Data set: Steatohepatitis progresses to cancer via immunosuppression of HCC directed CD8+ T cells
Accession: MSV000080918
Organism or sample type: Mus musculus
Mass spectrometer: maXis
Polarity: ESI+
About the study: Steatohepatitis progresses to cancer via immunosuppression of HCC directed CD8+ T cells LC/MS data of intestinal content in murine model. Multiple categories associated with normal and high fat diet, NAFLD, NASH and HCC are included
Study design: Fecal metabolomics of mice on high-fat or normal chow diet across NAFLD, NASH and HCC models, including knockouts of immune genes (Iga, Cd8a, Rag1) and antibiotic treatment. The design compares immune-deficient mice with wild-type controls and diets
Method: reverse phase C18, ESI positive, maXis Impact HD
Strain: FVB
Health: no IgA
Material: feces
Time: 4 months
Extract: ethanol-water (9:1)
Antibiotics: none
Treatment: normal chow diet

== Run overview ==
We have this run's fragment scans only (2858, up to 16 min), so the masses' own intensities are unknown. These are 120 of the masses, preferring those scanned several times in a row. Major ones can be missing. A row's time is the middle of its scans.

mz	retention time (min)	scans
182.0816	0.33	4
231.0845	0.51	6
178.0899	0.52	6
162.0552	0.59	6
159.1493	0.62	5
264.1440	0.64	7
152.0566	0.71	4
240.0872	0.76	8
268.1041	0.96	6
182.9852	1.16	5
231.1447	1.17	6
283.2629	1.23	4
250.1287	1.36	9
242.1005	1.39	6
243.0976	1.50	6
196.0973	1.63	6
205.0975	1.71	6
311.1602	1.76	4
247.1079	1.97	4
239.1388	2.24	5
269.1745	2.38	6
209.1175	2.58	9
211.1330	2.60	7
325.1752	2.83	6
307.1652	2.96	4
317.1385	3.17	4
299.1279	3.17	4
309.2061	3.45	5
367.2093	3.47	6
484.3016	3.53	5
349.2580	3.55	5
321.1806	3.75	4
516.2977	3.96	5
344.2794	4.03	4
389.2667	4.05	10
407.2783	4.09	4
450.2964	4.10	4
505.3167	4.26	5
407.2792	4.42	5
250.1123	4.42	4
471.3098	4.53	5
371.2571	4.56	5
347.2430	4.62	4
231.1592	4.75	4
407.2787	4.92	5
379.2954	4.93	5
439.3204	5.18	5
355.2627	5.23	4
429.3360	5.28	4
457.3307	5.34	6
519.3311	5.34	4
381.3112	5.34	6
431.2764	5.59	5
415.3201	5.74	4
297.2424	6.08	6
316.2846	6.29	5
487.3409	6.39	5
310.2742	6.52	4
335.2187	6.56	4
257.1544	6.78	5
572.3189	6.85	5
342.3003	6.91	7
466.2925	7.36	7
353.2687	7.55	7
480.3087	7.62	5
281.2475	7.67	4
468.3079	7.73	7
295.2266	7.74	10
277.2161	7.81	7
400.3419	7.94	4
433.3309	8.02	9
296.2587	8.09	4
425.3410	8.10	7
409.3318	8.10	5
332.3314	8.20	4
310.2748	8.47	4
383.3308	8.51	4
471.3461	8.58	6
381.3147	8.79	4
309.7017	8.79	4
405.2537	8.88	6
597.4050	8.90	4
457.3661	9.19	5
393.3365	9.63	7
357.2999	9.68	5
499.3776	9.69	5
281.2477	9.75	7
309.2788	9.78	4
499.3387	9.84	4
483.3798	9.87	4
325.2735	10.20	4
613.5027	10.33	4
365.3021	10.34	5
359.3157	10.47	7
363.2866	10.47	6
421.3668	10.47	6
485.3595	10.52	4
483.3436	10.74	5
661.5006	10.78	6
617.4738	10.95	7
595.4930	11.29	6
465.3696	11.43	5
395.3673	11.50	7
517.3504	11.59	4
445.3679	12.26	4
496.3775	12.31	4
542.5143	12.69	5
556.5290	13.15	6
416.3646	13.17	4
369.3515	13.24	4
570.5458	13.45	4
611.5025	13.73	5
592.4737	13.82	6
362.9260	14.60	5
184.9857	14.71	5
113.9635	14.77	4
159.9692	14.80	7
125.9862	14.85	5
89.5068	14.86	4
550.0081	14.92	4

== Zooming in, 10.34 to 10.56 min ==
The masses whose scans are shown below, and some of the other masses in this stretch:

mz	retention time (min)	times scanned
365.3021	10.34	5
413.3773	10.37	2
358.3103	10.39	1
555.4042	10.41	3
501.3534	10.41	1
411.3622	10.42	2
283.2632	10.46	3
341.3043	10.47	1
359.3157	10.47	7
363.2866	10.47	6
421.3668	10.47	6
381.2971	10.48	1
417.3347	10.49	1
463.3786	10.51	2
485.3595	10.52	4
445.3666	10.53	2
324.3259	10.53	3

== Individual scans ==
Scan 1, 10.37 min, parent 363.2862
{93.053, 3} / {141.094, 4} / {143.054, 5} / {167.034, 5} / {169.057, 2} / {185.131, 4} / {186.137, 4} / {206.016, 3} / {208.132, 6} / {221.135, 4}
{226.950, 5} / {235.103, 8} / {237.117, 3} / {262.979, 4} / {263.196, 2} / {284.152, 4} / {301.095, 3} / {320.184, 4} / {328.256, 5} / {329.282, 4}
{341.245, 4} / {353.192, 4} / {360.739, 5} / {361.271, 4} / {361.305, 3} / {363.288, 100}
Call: Tentative composition C21H40NaO3+. This ion alone may not settle the call.

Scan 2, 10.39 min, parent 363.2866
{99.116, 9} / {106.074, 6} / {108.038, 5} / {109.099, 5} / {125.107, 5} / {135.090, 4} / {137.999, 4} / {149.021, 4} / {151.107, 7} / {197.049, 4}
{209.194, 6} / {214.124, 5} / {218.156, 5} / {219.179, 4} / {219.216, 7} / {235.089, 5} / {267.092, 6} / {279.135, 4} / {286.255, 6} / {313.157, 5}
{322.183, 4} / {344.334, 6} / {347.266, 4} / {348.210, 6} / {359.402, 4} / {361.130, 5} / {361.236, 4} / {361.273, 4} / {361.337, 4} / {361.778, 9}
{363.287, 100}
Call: Tentative composition C21H40NaO3+. This ion alone may not settle the call.

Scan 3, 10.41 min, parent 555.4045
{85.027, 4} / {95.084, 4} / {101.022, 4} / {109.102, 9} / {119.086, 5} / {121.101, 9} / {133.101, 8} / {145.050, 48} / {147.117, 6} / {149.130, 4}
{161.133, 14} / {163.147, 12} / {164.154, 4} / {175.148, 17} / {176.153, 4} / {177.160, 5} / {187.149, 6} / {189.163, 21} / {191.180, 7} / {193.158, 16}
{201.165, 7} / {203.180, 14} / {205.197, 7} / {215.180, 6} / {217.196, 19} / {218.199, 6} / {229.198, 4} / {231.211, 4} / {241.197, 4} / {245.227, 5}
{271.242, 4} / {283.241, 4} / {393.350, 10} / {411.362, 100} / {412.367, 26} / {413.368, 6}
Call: Tentative composition C35H55O5+. (p = 0.55).
Annotated peaks: 109.102: C8H13+ | 119.086: C9H11+ | 121.101: C9H13+ | 133.101: C10H13+ | 145.050: C6H9O4+ | 147.117: C11H15+ | 161.133: C12H17+ | 175.148: C13H19+ | 189.163: C14H21+ | 191.180: C14H23+ | 203.180: C15H23+ | 215.180: C16H23+ | 217.196: C16H25+ | 231.211: C17H27+ | 245.227: C18H29+ | 271.242: C20H31+ | 283.241: C21H31+ | 393.350: C29H45+ loss of C6H10O5 | 411.362: C29H47O+ loss of C6H8O4

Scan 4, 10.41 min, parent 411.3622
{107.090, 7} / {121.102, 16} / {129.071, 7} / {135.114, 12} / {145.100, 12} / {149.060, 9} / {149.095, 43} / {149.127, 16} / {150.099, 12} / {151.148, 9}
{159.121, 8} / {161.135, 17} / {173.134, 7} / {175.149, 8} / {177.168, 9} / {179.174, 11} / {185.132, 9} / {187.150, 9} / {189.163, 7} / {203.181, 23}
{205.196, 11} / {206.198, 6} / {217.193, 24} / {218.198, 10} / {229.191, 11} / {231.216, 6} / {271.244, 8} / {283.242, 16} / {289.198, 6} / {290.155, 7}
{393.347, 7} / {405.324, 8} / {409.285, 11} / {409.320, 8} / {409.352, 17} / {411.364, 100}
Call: Tentative composition C29H47O+.

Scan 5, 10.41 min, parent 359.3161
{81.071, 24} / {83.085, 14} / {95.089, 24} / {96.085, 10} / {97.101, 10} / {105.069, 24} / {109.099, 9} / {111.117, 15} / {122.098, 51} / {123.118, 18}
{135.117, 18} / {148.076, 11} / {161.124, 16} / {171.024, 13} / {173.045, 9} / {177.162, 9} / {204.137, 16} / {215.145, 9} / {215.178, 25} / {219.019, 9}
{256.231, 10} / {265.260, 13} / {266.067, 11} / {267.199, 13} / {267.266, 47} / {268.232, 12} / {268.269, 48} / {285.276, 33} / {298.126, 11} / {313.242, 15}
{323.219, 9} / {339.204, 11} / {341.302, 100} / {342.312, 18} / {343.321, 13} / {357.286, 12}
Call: Composition C21H43O4+; not identified further.

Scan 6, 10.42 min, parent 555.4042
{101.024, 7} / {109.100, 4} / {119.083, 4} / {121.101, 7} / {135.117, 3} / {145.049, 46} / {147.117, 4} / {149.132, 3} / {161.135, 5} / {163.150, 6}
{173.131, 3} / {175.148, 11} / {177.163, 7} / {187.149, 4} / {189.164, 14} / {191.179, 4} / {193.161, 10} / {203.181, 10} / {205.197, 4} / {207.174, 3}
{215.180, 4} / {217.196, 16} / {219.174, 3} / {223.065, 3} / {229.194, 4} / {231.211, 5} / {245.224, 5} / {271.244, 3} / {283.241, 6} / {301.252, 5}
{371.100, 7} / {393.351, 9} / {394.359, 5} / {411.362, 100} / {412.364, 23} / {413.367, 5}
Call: Tentative composition C35H55O5+. (p = 0.55).
Annotated peaks: 101.024: C4H5O3+ | 121.101: C9H13+ | 145.049: C6H9O4+ | 147.117: C11H15+ | 175.148: C13H19+ | 177.163: C13H21+ | 189.164: C14H21+ | 191.179: C14H23+ | 215.180: C16H23+ | 229.194: C17H25+ | 231.211: C17H27+ | 283.241: C21H31+ | 301.252: C21H33O+ | 393.351: C29H45+ loss of C6H10O5 | 411.362: C29H47O+ loss of C6H8O4

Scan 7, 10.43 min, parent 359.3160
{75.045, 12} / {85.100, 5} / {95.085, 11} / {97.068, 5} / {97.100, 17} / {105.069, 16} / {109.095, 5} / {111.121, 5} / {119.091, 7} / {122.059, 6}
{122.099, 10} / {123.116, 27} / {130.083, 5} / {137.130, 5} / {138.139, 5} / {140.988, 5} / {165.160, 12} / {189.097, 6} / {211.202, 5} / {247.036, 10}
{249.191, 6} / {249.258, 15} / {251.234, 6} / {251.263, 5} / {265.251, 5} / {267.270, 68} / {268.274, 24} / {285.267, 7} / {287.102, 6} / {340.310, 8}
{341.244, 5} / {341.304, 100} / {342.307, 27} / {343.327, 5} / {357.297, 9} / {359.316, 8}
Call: Likely the lipid MG 18:0 (C21H42O4, [M+H]+).

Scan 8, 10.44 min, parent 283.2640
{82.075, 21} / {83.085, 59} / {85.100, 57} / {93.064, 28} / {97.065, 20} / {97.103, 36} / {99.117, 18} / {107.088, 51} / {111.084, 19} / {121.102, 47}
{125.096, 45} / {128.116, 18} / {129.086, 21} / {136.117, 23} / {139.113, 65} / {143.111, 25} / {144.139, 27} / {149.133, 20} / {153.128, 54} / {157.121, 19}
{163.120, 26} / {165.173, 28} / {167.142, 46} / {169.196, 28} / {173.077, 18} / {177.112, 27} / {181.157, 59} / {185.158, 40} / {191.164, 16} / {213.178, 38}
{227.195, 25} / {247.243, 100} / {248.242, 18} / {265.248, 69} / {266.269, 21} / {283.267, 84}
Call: Precursor loses 2 H2O to 247.243. Fragments with one fitting formula: 153.128 C10H17O+, 125.096 C8H13O+, 99.117 C7H15+, 97.065 C6H9O+, 83.085 C6H11+.

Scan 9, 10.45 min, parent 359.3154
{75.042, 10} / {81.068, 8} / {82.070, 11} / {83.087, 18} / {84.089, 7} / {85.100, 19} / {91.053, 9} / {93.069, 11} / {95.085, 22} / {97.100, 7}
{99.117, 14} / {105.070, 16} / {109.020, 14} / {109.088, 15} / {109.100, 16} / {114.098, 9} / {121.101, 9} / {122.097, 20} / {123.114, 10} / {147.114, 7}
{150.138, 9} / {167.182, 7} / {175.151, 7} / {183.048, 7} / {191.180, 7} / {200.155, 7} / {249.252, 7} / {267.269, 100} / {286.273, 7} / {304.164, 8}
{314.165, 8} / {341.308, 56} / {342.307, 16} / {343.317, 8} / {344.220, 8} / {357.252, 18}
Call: Tentatively the lipid MG 18:0 (C21H42O4, [M+H]+).

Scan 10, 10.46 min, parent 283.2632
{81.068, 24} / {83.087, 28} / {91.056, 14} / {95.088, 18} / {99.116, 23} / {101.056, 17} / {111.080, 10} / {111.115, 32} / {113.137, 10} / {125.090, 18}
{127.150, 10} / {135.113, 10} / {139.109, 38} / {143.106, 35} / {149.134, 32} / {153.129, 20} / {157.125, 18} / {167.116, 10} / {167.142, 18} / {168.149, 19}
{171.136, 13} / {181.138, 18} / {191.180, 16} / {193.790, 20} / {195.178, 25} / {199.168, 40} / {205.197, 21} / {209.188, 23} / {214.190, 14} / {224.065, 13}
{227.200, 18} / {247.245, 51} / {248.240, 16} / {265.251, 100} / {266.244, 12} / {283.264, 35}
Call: Composition C18H35O2+; not identified further.

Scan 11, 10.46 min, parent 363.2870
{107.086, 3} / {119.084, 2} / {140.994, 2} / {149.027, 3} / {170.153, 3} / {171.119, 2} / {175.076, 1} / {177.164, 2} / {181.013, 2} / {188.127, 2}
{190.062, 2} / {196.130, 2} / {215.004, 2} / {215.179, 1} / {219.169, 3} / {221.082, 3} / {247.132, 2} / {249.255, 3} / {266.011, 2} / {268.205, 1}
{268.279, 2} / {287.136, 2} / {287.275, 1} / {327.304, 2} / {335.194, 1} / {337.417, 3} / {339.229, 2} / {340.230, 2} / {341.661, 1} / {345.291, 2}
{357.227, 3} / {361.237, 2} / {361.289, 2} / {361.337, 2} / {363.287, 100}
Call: Tentative composition C21H40NaO3+. This ion alone may not settle the call.

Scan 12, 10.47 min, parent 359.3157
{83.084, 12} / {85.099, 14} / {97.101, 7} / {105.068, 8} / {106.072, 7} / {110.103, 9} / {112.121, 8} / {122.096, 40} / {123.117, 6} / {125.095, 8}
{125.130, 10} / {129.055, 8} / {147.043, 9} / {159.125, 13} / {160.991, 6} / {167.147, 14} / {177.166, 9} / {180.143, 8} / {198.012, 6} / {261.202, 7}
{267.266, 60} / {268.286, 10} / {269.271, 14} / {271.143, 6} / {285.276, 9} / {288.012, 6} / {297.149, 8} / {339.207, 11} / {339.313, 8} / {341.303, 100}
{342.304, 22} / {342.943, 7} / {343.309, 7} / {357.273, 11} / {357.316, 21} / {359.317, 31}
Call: Tentative composition C21H43O4+. Much of the strong signal is not assigned to this ion.

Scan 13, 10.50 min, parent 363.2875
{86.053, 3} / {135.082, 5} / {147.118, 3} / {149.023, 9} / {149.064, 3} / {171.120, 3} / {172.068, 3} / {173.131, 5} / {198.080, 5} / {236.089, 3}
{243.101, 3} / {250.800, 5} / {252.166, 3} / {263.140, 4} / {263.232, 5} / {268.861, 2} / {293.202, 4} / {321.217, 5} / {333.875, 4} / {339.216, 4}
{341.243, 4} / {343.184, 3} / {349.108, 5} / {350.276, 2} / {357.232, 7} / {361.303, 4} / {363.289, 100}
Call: Tentative composition C21H40NaO3+. This ion alone may not settle the call.

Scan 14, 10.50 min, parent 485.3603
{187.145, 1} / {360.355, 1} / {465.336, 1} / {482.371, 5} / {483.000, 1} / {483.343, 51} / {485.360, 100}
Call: Tentative composition C29H50NaO4+. This ion alone may not settle the call.

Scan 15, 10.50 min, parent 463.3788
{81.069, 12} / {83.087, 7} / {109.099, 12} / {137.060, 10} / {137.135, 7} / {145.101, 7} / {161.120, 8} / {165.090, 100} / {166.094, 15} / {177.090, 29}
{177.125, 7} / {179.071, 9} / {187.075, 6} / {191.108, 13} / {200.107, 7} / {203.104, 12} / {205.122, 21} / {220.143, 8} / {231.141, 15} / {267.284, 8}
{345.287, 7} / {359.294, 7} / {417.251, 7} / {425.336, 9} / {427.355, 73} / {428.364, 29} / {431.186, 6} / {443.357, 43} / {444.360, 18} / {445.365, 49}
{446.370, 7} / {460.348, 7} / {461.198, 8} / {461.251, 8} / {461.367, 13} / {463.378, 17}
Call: Tentative composition C29H51O4+.

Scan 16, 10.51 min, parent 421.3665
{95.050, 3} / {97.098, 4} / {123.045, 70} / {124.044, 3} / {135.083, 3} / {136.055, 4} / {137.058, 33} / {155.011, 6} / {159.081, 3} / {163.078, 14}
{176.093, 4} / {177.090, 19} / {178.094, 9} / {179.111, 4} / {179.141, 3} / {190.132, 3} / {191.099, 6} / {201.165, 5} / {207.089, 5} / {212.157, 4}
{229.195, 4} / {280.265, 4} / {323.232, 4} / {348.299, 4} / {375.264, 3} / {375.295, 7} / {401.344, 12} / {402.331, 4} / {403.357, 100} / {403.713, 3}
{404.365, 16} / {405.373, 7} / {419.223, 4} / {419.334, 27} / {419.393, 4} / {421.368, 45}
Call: Ion C27H49O3+, likely [M+H]+ of C27H48O3; structure open. (p = 0.91).
Annotated peaks: 123.045: C7H7O2+ | 177.090: C11H13O2+ | 403.357: C27H47O2+ loss of H2O | 404.365: C27H48O2+• | 421.368: precursor

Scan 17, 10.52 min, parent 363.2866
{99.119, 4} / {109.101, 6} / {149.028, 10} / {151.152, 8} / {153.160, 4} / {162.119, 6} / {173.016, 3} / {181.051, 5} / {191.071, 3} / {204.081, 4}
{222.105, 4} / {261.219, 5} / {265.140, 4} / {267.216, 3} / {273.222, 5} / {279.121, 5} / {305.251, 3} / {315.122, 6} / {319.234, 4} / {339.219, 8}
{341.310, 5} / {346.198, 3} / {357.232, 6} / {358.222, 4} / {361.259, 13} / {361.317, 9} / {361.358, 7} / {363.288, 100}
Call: Tentative composition C21H40NaO3+. This ion alone may not settle the call.

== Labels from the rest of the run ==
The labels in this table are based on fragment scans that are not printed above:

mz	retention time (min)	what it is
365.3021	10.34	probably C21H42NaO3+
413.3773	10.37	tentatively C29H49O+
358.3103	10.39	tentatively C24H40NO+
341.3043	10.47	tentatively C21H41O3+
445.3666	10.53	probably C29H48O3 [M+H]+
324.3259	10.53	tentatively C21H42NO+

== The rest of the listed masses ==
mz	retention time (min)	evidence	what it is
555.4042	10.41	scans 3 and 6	tentatively C35H55O5+
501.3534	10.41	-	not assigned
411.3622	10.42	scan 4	tentatively C29H47O+
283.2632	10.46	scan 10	probably C18H35O2+
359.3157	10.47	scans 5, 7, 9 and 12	likely MG 18:0, C21H42O4 [M+H]+
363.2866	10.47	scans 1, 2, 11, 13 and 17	tentatively C21H40NaO3+
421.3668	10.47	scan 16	probably C27H48O3 [M+H]+
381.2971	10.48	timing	probably [M+Na]+ of the molecule that gives 359.3157 (likely MG 18:0)
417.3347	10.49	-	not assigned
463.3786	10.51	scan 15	tentatively C29H51O4+
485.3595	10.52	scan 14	tentatively C29H50NaO4+

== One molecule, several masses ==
- At 10.47 min, 2 masses probably come from one molecule, likely MG 18:0 (C21H42O4): 359.3157 [M+H]+ and 381.2971 [M+Na]+.